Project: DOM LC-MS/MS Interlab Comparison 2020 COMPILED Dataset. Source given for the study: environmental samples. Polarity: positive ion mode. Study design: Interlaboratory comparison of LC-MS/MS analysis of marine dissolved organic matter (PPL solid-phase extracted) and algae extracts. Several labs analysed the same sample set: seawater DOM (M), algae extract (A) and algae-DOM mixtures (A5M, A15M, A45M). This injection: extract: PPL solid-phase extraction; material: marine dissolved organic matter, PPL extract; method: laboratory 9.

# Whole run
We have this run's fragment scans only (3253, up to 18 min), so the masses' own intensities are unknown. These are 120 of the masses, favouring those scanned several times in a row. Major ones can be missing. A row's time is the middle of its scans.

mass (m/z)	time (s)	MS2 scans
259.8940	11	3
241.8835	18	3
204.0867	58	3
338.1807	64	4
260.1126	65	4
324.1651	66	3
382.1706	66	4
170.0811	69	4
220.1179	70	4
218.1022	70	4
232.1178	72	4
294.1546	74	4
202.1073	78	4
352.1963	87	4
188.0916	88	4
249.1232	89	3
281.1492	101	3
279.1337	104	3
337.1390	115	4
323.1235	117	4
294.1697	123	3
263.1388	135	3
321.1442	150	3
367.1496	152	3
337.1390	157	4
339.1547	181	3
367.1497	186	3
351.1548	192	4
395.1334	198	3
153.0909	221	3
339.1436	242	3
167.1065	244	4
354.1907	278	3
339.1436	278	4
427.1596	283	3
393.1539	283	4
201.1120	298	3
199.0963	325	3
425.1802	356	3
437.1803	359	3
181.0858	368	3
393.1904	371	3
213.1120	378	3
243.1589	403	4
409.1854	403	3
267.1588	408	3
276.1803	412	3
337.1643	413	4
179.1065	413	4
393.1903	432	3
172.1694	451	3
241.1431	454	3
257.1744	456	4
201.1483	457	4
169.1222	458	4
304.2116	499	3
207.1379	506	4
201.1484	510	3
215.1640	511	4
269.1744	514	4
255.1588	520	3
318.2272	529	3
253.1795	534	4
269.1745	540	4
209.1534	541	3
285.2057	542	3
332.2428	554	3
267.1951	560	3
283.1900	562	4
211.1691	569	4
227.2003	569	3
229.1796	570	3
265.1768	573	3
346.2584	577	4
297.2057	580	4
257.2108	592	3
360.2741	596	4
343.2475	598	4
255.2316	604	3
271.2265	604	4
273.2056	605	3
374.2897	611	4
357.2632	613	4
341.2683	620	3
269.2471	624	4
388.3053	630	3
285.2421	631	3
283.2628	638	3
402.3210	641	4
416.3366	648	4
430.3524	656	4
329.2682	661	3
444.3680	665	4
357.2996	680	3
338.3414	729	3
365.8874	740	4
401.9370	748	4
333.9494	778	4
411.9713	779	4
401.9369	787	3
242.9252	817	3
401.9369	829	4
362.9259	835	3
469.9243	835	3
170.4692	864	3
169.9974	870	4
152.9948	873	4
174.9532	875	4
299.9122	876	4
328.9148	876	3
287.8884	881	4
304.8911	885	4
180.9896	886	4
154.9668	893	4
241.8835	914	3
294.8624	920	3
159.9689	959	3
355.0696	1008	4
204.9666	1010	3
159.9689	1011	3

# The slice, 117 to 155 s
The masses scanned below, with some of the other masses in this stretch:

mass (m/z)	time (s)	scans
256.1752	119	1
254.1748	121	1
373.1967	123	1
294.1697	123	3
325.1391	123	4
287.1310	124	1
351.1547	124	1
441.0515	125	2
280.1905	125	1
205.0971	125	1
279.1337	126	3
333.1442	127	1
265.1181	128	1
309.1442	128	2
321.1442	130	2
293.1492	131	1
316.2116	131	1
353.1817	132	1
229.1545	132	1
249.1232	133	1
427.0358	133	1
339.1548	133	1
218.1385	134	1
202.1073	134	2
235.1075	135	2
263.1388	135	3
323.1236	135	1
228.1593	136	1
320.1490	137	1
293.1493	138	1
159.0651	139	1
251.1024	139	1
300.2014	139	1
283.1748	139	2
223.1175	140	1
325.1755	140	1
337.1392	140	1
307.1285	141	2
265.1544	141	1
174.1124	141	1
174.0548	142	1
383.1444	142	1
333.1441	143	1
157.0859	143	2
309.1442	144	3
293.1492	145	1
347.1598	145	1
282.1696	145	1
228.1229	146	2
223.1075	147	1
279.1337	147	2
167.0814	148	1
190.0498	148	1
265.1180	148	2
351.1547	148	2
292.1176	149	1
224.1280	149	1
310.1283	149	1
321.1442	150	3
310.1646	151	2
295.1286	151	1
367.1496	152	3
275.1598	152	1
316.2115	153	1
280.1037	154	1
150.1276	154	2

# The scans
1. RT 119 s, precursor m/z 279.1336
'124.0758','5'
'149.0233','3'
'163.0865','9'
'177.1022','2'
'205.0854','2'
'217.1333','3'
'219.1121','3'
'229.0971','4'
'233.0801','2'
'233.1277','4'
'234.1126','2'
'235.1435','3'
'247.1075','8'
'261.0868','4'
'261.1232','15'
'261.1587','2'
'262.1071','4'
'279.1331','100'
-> Ion formula C14H19N2O4+; adduct and structure open.
Assigned peaks:
279.1331 C14H19N2O4+ (precursor)
262.1071 C14H16NO4+ (NH3 lost)
261.1232 C14H17N2O3+ (H2O lost)
247.1075 C13H15N2O3+ (CH4O lost)
234.1126 C13H16NO3+ (CH3NO lost)
229.0971 C13H13N2O2+
217.1333 C13H17N2O+ (CH2O3 lost)
177.1022 C10H13N2O+
163.0865 C9H11N2O+
149.0233 C8H5O3+
124.0758 C7H10NO+

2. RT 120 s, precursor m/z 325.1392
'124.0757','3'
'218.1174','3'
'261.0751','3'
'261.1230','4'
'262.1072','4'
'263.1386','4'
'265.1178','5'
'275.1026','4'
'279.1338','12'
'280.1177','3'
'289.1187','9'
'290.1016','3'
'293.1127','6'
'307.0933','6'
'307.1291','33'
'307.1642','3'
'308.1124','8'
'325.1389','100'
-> Ion formula C15H21N2O6+; adduct and structure open.
Assigned peaks:
325.1389 C15H21N2O6+ (precursor)
307.1291 C15H19N2O5+ (H2O lost)
289.1187 C15H17N2O4+ (2 H2O lost)
280.1177 C14H18NO5+ (CH3NO lost)
279.1338 C14H19N2O4+ (CH2O2 lost)
275.1026 C14H15N2O4+
262.1072 C14H16NO4+ (CH5NO2 lost)
218.1174 C13H16NO2+
124.0757 C7H10NO+

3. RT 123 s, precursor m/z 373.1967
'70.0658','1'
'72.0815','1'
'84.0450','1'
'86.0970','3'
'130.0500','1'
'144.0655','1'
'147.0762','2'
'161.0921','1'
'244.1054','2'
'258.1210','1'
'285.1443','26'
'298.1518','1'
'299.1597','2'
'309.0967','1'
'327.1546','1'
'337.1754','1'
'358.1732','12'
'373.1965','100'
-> C17H29N2O7+; most likely C17H28N2O7 as [M+H]+. No structure assigned. Class: Carboxylic acids and derivatives.
Assigned peaks:
373.1965 C17H29N2O7+ (precursor)
285.1443 C13H21N2O5+ (C4H8O2 lost)
147.0762 C5H11N2O3+
86.0970 C5H12N+
72.0815 C4H10N+
70.0658 C4H8N+

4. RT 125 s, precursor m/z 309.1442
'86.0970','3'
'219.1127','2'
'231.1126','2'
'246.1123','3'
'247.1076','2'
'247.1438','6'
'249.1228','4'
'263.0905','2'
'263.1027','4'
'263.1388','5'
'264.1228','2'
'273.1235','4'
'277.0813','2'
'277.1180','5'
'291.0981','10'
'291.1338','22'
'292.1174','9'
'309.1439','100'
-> Ion formula C15H21N2O5+; adduct and structure open.
Assigned peaks:
309.1439 C15H21N2O5+ (precursor)
291.1338 C15H19N2O4+ (H2O lost)
273.1235 C15H17N2O3+ (2 H2O lost)
264.1228 C14H18NO4+ (CH3NO lost)
263.1388 C14H19N2O3+ (CH2O2 lost)
263.1027 C13H15N2O4+ (C2H6O lost)
247.1438 C14H19N2O2+ (CH2O3 lost)
247.1076 C13H15N2O3+ (C2H6O2 lost)
246.1123 C14H16NO3+ (CH5NO2 lost)
231.1126 C13H15N2O2+ (C2H6O3 lost)
219.1127 C12H15N2O2+ (C3H6O3 lost)
86.0970 C5H12N+

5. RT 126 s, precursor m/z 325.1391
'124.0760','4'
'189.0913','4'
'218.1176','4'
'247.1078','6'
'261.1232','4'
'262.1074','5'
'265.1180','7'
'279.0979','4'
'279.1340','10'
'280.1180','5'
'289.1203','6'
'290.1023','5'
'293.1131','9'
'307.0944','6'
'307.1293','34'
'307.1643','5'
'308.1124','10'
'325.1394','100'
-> Ion formula C15H21N2O6+; adduct and structure open.
Assigned peaks:
325.1394 C15H21N2O6+ (precursor)
307.1293 C15H19N2O5+ (H2O lost)
293.1131 C14H17N2O5+ (CH4O lost)
290.1023 C15H16NO5+ (H2O + NH3 lost)
280.1180 C14H18NO5+ (CH3NO lost)
279.1340 C14H19N2O4+ (CH2O2 lost)
279.0979 C13H15N2O5+ (C2H6O lost)
265.1180 C13H17N2O4+ (C2H4O2 lost)
262.1074 C14H16NO4+ (CH5NO2 lost)
261.1232 C14H17N2O3+ (CH2O2 + H2O lost)
247.1078 C13H15N2O3+ (C2H6O3 lost)
218.1176 C13H16NO2+
189.0913 C12H13O2+
124.0760 C7H10NO+

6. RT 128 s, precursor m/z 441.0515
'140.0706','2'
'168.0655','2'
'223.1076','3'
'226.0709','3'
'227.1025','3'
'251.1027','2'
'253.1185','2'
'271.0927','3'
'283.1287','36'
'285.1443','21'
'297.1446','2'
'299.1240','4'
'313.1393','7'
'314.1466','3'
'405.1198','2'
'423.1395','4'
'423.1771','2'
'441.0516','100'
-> Small ions: 168.0655 C8H10NO3+, 140.0706 C7H10NO2+. No formula scored well. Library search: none.

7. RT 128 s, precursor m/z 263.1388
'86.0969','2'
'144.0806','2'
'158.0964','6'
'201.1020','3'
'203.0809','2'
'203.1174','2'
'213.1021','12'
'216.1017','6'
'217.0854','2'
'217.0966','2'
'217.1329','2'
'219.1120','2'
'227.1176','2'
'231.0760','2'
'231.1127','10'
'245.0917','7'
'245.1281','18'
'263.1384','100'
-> Ion formula C14H19N2O3+; adduct and structure open.
Assigned peaks:
263.1384 C14H19N2O3+ (precursor)
245.1281 C14H17N2O2+ (H2O lost)
231.1127 C13H15N2O2+ (CH4O lost)
227.1176 C14H15N2O+ (2 H2O lost)
216.1017 C13H14NO2+ (CH5NO lost)
213.1021 C13H13N2O+
201.1020 C12H13N2O+ (C2H6O2 lost)
158.0964 C11H12N+
144.0806 C10H10N+
86.0969 C5H12N+

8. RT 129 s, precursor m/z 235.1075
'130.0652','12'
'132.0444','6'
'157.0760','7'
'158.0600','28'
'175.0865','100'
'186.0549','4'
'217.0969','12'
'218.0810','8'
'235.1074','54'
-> C12H15N2O3+; most likely C12H14N2O3 as [M+H]+. No structure assigned.
Structure candidates for C12H14N2O3 [M+H]+, most likely first:
COC(=O)C(N)CC1C(=O)Nc2ccccc21 (in silico): 15%
COC(=O)CC1c2ccccc2NC(=O)C1N: 5%
COC(=O)C1CC2c3ccccc3NOC2N1: 5%
COC(=O)C1CC2(O)c3ccccc3NC2N1: 5%
other: 70%
Assigned peaks:
235.1074 C12H15N2O3+ (precursor)
218.0810 C12H12NO3+ (NH3 lost)
217.0969 C12H13N2O2+ (H2O lost)
175.0865 C10H11N2O+ (C2H4O2 lost)
158.0600 C10H8NO+ (C2H7NO2 lost)
157.0760 C10H9N2+ (C2H6O3 lost)
132.0444 C8H6NO+
130.0652 C9H8N+

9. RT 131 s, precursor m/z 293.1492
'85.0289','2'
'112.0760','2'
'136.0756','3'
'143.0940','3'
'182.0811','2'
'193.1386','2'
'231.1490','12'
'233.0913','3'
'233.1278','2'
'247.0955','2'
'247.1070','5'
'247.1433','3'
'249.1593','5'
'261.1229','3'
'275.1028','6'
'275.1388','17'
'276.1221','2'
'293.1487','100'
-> Ion formula C15H21N2O4+; adduct and structure open. Possibly formed in the source.
Assigned peaks:
293.1487 C15H21N2O4+ (precursor)
275.1388 C15H19N2O3+ (H2O lost)
231.1490 C14H19N2O+ (CH2O3 lost)
182.0811 C9H12NO3+
136.0756 C8H10NO+
112.0760 C6H10NO+
85.0289 C4H5O2+

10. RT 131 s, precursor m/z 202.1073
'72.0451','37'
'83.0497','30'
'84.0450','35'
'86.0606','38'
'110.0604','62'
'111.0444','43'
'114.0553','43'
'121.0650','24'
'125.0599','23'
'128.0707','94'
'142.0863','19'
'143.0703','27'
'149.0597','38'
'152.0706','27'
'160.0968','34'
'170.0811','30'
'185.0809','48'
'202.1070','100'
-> Ion formula C9H16NO4+; adduct and structure open.
Assigned peaks:
202.1070 C9H16NO4+ (precursor)
185.0809 C9H13O4+ (NH3 lost)
170.0811 C8H12NO3+ (CH4O lost)
160.0968 C7H14NO3+ (C2H2O lost)
152.0706 C8H10NO2+
149.0597 C9H9O2+ (2 H2O + NH3 lost)
143.0703 C7H11O3+ (C2H5NO lost)
142.0863 C7H12NO2+ (C2H4O2 lost)
128.0707 C6H10NO2+ (C3H6O2 lost)
125.0599 C7H9O2+ (C2H7NO2 lost)
121.0650 C8H9O+
114.0553 C5H8NO2+ (C4H8O2 lost)
111.0444 C6H7O2+ (C3H9NO2 lost)
110.0604 C6H8NO+ (C3H8O3 lost)
86.0606 C4H8NO+
84.0450 C4H6NO+
83.0497 C5H7O+
72.0451 C3H6NO+

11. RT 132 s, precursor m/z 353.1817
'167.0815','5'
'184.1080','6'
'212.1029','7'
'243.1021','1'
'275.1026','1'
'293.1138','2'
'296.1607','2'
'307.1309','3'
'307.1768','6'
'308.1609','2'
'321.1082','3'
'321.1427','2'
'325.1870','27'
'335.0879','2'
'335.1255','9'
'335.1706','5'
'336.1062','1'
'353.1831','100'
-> Ion formula C16H25N4O5+; adduct and structure open.
Assigned peaks:
353.1831 C16H25N4O5+ (precursor)
325.1870 C15H25N4O4+ (CO lost)
308.1609 C15H22N3O4+ (CH3NO lost)
307.1768 C15H23N4O3+ (CH2O2 lost)
296.1607 C14H22N3O4+ (C2H3NO lost)
293.1138 C14H17N2O5+ (C2H8N2 lost)
275.1026 C14H15N2O4+
212.1029 C9H14N3O3+
184.1080 C8H14N3O2+
167.0815 C8H11N2O2+

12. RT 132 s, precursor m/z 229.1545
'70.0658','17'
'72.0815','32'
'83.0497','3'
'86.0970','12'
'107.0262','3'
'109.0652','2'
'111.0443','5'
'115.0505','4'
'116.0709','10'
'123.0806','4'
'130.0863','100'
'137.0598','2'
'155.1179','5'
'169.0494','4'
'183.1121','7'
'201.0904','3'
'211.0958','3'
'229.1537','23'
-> C11H21N2O3+; most likely C11H20N2O3 as [M+H]+. No structure assigned. Class: Carboxylic acids and derivatives.
Assigned peaks:
229.1537 C11H21N2O3+ (precursor)
155.1179 C8H15N2O+ (C3H6O2 lost)
130.0863 C6H12NO2+ (C5H9NO lost)
116.0709 C5H10NO2+
111.0443 C6H7O2+
86.0970 C5H12N+
72.0815 C4H10N+
70.0658 C4H8N+

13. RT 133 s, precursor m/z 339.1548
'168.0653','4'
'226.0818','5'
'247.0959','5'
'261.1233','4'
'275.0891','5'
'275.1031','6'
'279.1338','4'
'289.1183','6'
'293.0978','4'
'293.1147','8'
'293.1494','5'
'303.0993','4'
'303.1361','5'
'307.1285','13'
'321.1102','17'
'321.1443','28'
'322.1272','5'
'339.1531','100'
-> Mass differences fit H2O to 321.1443, CH2O2 to 293.1494, C2H6O to 293.1147, C2H4O2 to 279.1338. No formula scored well. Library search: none.

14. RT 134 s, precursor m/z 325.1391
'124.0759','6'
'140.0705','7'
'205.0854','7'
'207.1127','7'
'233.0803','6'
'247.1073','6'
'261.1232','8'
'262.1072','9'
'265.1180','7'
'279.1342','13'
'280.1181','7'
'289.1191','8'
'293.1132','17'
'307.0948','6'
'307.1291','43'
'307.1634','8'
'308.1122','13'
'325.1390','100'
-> Ion formula C15H21N2O6+; adduct and structure open.
Assigned peaks:
325.1390 C15H21N2O6+ (precursor)
307.1291 C15H19N2O5+ (H2O lost)
293.1132 C14H17N2O5+ (CH4O lost)
289.1191 C15H17N2O4+ (2 H2O lost)
280.1181 C14H18NO5+ (CH3NO lost)
279.1342 C14H19N2O4+ (CH2O2 lost)
265.1180 C13H17N2O4+ (C2H4O2 lost)
262.1072 C14H16NO4+ (CH5NO2 lost)
261.1232 C14H17N2O3+ (CH2O2 + H2O lost)
207.1127 C11H15N2O2+
140.0705 C7H10NO2+
124.0759 C7H10NO+

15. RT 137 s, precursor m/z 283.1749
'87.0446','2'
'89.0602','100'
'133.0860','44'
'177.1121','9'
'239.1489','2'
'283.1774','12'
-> Level 2: Hexaethylene glycol | C12H26O7 | [M+H]+ | OCCOCCOCCOCCOCCOCCO. Belongs to Organooxygen compounds.
Assigned peaks:
283.1774 C12H27O7+ (precursor)
239.1489 C10H23O6+ (C2H4O lost)
177.1121 C8H17O4+ (piece *CCOCCOCCOCCO)
133.0860 C6H13O3+ (piece *CCOCCOCCO)
89.0602 C4H9O2+ (piece *CCOCCO)
87.0446 C4H7O2+

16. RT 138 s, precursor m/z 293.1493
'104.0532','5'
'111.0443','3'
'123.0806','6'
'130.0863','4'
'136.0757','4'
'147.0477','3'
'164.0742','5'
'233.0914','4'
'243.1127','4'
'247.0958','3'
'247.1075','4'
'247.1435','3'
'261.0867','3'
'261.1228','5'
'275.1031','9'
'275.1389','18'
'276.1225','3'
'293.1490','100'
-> Ion formula C15H21N2O4+; adduct and structure open.
Assigned peaks:
293.1490 C15H21N2O4+ (precursor)
275.1389 C15H19N2O3+ (H2O lost)
247.1075 C13H15N2O3+ (C2H6O lost)
243.1127 C14H15N2O2+
136.0757 C8H10NO+
130.0863 C6H12NO2+
123.0806 C8H11O+
111.0443 C6H7O2+

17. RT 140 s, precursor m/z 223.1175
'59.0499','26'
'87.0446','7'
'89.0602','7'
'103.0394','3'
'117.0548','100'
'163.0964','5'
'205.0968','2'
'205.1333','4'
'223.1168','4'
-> C9H19O6+; most likely C9H18O6 as [M+H]+. No structure assigned. Class: Carboxylic acids and derivatives.
Structure candidates for C9H18O6 [M+H]+, most likely first:
methyl 2-[2-[2-(2-hydroxyethoxy)ethoxy]ethoxy]acetate, COC(=O)COCCOCCOCCO: 22%
2-[2-(2-hydroxyethoxy)ethoxy]ethyl 2-methoxyacetate, COCC(=O)OCCOCCOCCO: 12%
other: 66%
Assigned peaks:
223.1168 C9H19O6+ (precursor)
163.0964 C7H15O4+ (C2H4O2 lost)
117.0548 C5H9O3+
89.0602 C4H9O2+
87.0446 C4H7O2+
59.0499 C3H7O+

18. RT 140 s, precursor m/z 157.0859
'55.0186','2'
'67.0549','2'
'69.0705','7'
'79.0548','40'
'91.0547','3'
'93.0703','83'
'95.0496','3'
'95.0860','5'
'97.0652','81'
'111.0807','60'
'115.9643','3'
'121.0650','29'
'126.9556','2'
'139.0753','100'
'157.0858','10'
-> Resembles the [M+H]+ spectrum of Terrein (CC=CC1=CC(=O)C(O)C1O, m/z 155.0703); the precursor differs by +H2. Ion C8H13O3+, neutral C8H12O3. The link is tentative.
Assigned peaks:
157.0858 C8H13O3+ (precursor)
139.0753 C8H11O2+ (H2O lost)
121.0650 C8H9O+ (2 H2O lost)
111.0807 C7H11O+ (CH2O2 lost)
97.0652 C6H9O+ (C2H4O2 lost)
95.0860 C7H11+ (CH2O3 lost)
95.0496 C6H7O+ (C2H6O2 lost)
93.0703 C7H9+ (CH2O2 + H2O lost)
91.0547 C7H7+
79.0548 C6H7+ (C2H6O3 lost)

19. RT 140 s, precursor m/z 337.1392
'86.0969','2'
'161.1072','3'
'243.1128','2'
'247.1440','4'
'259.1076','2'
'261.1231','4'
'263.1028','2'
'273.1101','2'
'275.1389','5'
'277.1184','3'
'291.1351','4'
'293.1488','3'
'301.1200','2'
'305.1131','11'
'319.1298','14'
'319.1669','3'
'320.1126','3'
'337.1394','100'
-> Ion formula C16H21N2O6+; adduct and structure open.
Assigned peaks:
337.1394 C16H21N2O6+ (precursor)
319.1298 C16H19N2O5+ (H2O lost)
305.1131 C15H17N2O5+ (CH4O lost)
301.1200 C16H17N2O4+ (2 H2O lost)
291.1351 C15H19N2O4+ (CH2O2 lost)
277.1184 C14H17N2O4+ (C2H4O2 lost)
275.1389 C15H19N2O3+ (CH2O3 lost)
263.1028 C13H15N2O4+ (C3H6O2 lost)
261.1231 C14H17N2O3+ (C2H4O3 lost)
259.1076 C14H15N2O3+ (C2H6O3 lost)
247.1440 C14H19N2O2+ (C2H2O4 lost)
243.1128 C14H15N2O2+ (C2H6O4 lost)
161.1072 C10H13N2+
86.0969 C5H12N+

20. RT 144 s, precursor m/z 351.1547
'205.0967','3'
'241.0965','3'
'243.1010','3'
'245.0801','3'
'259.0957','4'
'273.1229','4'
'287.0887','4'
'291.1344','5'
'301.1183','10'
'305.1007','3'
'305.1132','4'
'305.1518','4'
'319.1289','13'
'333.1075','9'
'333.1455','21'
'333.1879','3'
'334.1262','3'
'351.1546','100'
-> Ion formula C17H23N2O6+; adduct and structure open.
Assigned peaks:
351.1546 C17H23N2O6+ (precursor)
333.1455 C17H21N2O5+ (H2O lost)
319.1289 C16H19N2O5+ (CH4O lost)
305.1132 C15H17N2O5+ (C2H6O lost)
301.1183 C16H17N2O4+
291.1344 C15H19N2O4+ (C2H4O2 lost)
205.0967 C11H13N2O2+

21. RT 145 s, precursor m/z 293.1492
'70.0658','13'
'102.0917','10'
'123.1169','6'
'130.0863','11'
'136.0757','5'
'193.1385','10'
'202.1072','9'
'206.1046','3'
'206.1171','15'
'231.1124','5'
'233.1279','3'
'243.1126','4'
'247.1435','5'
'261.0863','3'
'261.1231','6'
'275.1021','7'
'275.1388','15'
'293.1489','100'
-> Ion formula C15H21N2O4+; adduct and structure open.
Assigned peaks:
293.1489 C15H21N2O4+ (precursor)
275.1388 C15H19N2O3+ (H2O lost)
261.1231 C14H17N2O3+ (CH4O lost)
243.1126 C14H15N2O2+
231.1124 C13H15N2O2+ (C2H6O2 lost)
206.1171 C12H16NO2+ (C3H5NO2 lost)
206.1046 C11H14N2O2+•
202.1072 C9H16NO4+ (C6H5N lost)
136.0757 C8H10NO+
130.0863 C6H12NO2+
123.1169 C9H15+
102.0917 C5H12NO+
70.0658 C4H8N+

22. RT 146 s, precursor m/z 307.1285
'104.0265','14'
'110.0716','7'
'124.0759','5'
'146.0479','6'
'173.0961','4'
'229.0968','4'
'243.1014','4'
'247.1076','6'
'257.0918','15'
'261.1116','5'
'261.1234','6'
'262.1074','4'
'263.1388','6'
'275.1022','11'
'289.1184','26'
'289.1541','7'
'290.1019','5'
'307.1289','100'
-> Ion formula C15H19N2O5+; adduct and structure open.
Assigned peaks:
307.1289 C15H19N2O5+ (precursor)
289.1184 C15H17N2O4+ (H2O lost)
263.1388 C14H19N2O3+ (CO2 lost)
262.1074 C14H16NO4+ (CH3NO lost)
261.1234 C14H17N2O3+ (CH2O2 lost)
257.0918 C14H13N2O3+
247.1076 C13H15N2O3+ (C2H4O2 lost)
229.0968 C13H13N2O2+ (C2H6O3 lost)
173.0961 C12H13O+
146.0479 C8H6N2O+•
124.0759 C7H10NO+
104.0265 C7H4O+•

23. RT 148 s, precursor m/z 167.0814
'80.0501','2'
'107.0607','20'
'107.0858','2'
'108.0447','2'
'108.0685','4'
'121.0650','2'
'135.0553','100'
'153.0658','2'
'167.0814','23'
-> C8H11N2O2+; most likely C8H10N2O2 as [M+H]+. No structure assigned.
Assigned peaks:
167.0814 C8H11N2O2+ (precursor)
135.0553 C7H7N2O+ (CH4O lost)
107.0607 C6H7N2+ (C2H4O2 lost)

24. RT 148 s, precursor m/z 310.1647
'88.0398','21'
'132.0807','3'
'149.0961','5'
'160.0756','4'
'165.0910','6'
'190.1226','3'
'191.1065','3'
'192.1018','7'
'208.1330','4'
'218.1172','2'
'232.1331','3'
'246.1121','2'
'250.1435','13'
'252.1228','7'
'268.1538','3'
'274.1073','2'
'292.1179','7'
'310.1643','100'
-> Ion formula C16H24NO5+; adduct and structure open.
Assigned peaks:
310.1643 C16H24NO5+ (precursor)
252.1228 C13H18NO4+ (C3H6O lost)
250.1435 C14H20NO3+ (C2H4O2 lost)
232.1331 C14H18NO2+ (C2H6O3 lost)
218.1172 C13H16NO2+ (C3H8O3 lost)
208.1330 C12H18NO2+
192.1018 C11H14NO2+
191.1065 C12H15O2+
190.1226 C12H16NO+
165.0910 C10H13O2+
160.0756 C10H10NO+
149.0961 C10H13O+
132.0807 C9H10N+
88.0398 C3H6NO2+

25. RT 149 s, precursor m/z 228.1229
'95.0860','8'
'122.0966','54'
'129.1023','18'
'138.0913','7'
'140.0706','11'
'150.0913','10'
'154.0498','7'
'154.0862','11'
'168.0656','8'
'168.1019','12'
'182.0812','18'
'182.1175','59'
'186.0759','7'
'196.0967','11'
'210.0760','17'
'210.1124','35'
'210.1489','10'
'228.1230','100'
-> C11H18NO4+; most likely C11H17NO4 as [M+H]+. No structure assigned.
Assigned peaks:
228.1230 C11H18NO4+ (precursor)
210.1124 C11H16NO3+ (H2O lost)
196.0967 C10H14NO3+ (CH4O lost)
186.0759 C8H12NO4+ (C3H6 lost)
182.1175 C10H16NO2+ (CH2O2 lost)
182.0812 C9H12NO3+ (C2H6O lost)
168.1019 C9H14NO2+ (C2H4O2 lost)
168.0656 C8H10NO3+ (C3H8O lost)
154.0862 C8H12NO2+ (C3H6O2 lost)
154.0498 C7H8NO3+ (C4H10O lost)
150.0913 C9H12NO+ (C2H6O3 lost)
140.0706 C7H10NO2+ (C4H8O2 lost)
138.0913 C8H12NO+ (C3H6O3 lost)
122.0966 C8H12N+
95.0860 C7H11+

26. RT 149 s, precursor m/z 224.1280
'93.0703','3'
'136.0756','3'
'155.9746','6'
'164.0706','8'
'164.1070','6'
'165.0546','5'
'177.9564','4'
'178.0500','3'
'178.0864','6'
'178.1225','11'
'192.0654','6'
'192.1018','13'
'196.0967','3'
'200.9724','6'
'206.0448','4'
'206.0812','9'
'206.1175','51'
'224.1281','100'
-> Ion formula C12H18NO3+; adduct and structure open.
Assigned peaks:
224.1281 C12H18NO3+ (precursor)
206.1175 C12H16NO2+ (H2O lost)
196.0967 C10H14NO3+ (C2H4 lost)
192.1018 C11H14NO2+ (CH4O lost)
178.1225 C11H16NO+ (CH2O2 lost)
178.0864 C10H12NO2+ (C2H6O lost)
165.0546 C9H9O3+ (C3H9N lost)
164.1070 C10H14NO+ (C2H4O2 lost)
164.0706 C9H10NO2+ (C3H8O lost)
136.0756 C8H10NO+ (C4H8O2 lost)
93.0703 C7H9+

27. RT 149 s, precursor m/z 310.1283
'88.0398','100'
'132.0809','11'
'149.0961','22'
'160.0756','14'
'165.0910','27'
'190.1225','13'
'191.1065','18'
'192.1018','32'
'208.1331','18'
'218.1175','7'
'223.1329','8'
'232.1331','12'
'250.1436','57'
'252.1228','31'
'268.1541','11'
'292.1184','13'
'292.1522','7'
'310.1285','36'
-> C15H20NO6+; most likely C15H19NO6 as [M+H]+. No structure assigned.
Assigned peaks:
310.1285 C15H20NO6+ (precursor)
292.1184 C15H18NO5+ (H2O lost)
252.1228 C13H18NO4+ (C2H2O2 lost)
232.1331 C14H18NO2+ (CH2O4 lost)
223.1329 C13H19O3+ (C2HNO3 lost)
218.1175 C13H16NO2+ (C2H4O4 lost)
208.1331 C12H18NO2+
192.1018 C11H14NO2+
191.1065 C12H15O2+
190.1225 C12H16NO+
165.0910 C10H13O2+
160.0756 C10H10NO+
149.0961 C10H13O+
132.0809 C9H10N+
88.0398 C3H6NO2+

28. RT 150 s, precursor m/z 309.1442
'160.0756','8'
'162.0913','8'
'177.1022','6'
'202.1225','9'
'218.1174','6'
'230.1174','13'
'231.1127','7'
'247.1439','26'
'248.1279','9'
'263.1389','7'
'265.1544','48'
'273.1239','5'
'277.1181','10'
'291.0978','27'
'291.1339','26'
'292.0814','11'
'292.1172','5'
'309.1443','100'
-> Ion formula C15H21N2O5+; adduct and structure open.
Assigned peaks:
309.1443 C15H21N2O5+ (precursor)
291.1339 C15H19N2O4+ (H2O lost)
277.1181 C14H17N2O4+ (CH4O lost)
273.1239 C15H17N2O3+ (2 H2O lost)
265.1544 C14H21N2O3+ (CO2 lost)
263.1389 C14H19N2O3+ (CH2O2 lost)
248.1279 C14H18NO3+ (CH3NO2 lost)
247.1439 C14H19N2O2+ (CH2O3 lost)
231.1127 C13H15N2O2+ (C2H6O3 lost)
230.1174 C14H16NO2+ (CH5NO3 lost)
218.1174 C13H16NO2+ (C2H5NO3 lost)
202.1225 C13H16NO+
177.1022 C10H13N2O+
162.0913 C10H12NO+
160.0756 C10H10NO+

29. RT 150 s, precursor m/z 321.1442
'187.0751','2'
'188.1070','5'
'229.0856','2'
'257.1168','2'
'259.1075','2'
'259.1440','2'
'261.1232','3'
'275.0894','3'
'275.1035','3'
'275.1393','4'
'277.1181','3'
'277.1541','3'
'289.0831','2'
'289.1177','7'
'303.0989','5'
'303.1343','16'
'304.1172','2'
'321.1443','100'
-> Ion formula C16H21N2O5+; adduct and structure open.
Assigned peaks:
321.1443 C16H21N2O5+ (precursor)
303.1343 C16H19N2O4+ (H2O lost)
277.1181 C14H17N2O4+ (C2H4O lost)
275.1393 C15H19N2O3+ (CH2O2 lost)
275.1035 C14H15N2O4+ (C2H6O lost)
261.1232 C14H17N2O3+ (C2H4O2 lost)
259.1440 C15H19N2O2+ (CH2O3 lost)
259.1075 C14H15N2O3+ (C2H6O2 lost)
229.0856 C14H13O3+ (C2H8N2O2 lost)
188.1070 C12H14NO+
187.0751 C12H11O2+

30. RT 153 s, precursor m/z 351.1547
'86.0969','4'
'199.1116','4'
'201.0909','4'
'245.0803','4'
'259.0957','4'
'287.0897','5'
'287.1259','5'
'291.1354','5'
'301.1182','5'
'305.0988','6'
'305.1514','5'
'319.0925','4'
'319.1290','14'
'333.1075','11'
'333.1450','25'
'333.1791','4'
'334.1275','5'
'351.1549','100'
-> Ion formula C17H23N2O6+; adduct and structure open.
Assigned peaks:
351.1549 C17H23N2O6+ (precursor)
333.1450 C17H21N2O5+ (H2O lost)
319.1290 C16H19N2O5+ (CH4O lost)
301.1182 C16H17N2O4+
291.1354 C15H19N2O4+ (C2H4O2 lost)
201.0909 C13H13O2+
199.1116 C14H15O+
86.0969 C5H12N+

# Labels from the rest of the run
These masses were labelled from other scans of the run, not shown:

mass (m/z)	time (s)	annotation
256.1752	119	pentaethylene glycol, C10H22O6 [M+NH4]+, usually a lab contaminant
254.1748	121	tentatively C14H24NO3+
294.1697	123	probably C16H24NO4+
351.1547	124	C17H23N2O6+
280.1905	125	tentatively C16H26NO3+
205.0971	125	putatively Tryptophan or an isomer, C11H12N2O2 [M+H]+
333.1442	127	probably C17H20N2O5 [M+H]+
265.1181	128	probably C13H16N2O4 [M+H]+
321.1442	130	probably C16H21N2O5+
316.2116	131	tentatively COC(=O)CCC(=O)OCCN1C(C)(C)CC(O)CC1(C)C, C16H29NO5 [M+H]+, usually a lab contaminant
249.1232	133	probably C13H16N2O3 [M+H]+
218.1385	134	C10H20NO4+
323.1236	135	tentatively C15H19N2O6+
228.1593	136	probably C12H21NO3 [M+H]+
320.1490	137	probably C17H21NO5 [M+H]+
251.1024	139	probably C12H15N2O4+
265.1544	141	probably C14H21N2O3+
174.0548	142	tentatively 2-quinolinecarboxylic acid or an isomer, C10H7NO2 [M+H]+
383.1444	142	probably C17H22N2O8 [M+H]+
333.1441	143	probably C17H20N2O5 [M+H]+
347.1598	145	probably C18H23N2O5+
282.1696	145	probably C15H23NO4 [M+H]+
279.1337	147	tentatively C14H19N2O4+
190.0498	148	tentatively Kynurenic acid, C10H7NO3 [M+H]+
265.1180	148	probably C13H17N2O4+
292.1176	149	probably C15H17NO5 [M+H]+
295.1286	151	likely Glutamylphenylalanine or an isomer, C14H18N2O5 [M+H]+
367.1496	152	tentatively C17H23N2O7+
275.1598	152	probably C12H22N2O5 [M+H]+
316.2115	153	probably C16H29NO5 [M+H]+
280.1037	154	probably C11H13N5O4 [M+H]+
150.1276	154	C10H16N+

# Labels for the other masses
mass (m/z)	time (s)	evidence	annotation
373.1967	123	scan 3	probably C17H28N2O7 [M+H]+
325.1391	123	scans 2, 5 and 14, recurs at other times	C15H21N2O6+ (perhaps background, or a peak's tail)
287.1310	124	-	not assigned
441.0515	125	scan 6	not assigned
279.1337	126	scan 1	C14H19N2O4+
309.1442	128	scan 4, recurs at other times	C15H21N2O5+ (perhaps background, or a peak's tail)
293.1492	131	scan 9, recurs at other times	C15H21N2O4+ (perhaps background, or a peak's tail)
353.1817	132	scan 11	C16H25N4O5+
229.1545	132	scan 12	probably C11H20N2O3 [M+H]+
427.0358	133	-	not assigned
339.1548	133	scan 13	not assigned
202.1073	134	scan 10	C9H16NO4+
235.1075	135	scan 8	probably C12H14N2O3 [M+H]+
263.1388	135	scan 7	C14H19N2O3+
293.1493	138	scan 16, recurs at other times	C15H21N2O4+ (perhaps background, or a peak's tail)
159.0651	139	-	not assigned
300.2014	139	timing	probably [M+NH4]+ of the molecule that gives 283.1748 (putatively Hexaethylene glycol), usually a lab contaminant
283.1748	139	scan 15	putatively Hexaethylene glycol, C12H26O7 [M+H]+, usually a lab contaminant
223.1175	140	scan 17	probably C9H18O6 [M+H]+
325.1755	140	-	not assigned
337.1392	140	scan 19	C16H21N2O6+
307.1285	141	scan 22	C15H19N2O5+
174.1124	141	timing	probably [M+NH4]+ of the molecule that gives 157.0859 (C8H12O3)
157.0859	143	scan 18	probably C8H12O3 [M+H]+
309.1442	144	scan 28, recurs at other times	C15H21N2O5+ (perhaps background, or a peak's tail)
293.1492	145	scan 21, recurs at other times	C15H21N2O4+ (perhaps background, or a peak's tail)
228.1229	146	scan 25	probably C11H17NO4 [M+H]+
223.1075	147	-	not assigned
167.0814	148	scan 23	probably C8H10N2O2 [M+H]+
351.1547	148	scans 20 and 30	C17H23N2O6+
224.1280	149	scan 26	C12H18NO3+
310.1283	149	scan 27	probably C15H19NO6 [M+H]+
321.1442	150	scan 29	C16H21N2O5+
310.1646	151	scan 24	C16H24NO5+

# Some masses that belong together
- At 139 s, 2 masses probably come from one molecule, putatively Hexaethylene glycol (C12H26O7), usually a lab contaminant: 283.1748 [M+H]+ and 300.2014 [M+NH4]+.
- At 143 s, 2 masses probably come from one molecule, C8H12O3: 157.0859 [M+H]+ and 174.1124 [M+NH4]+.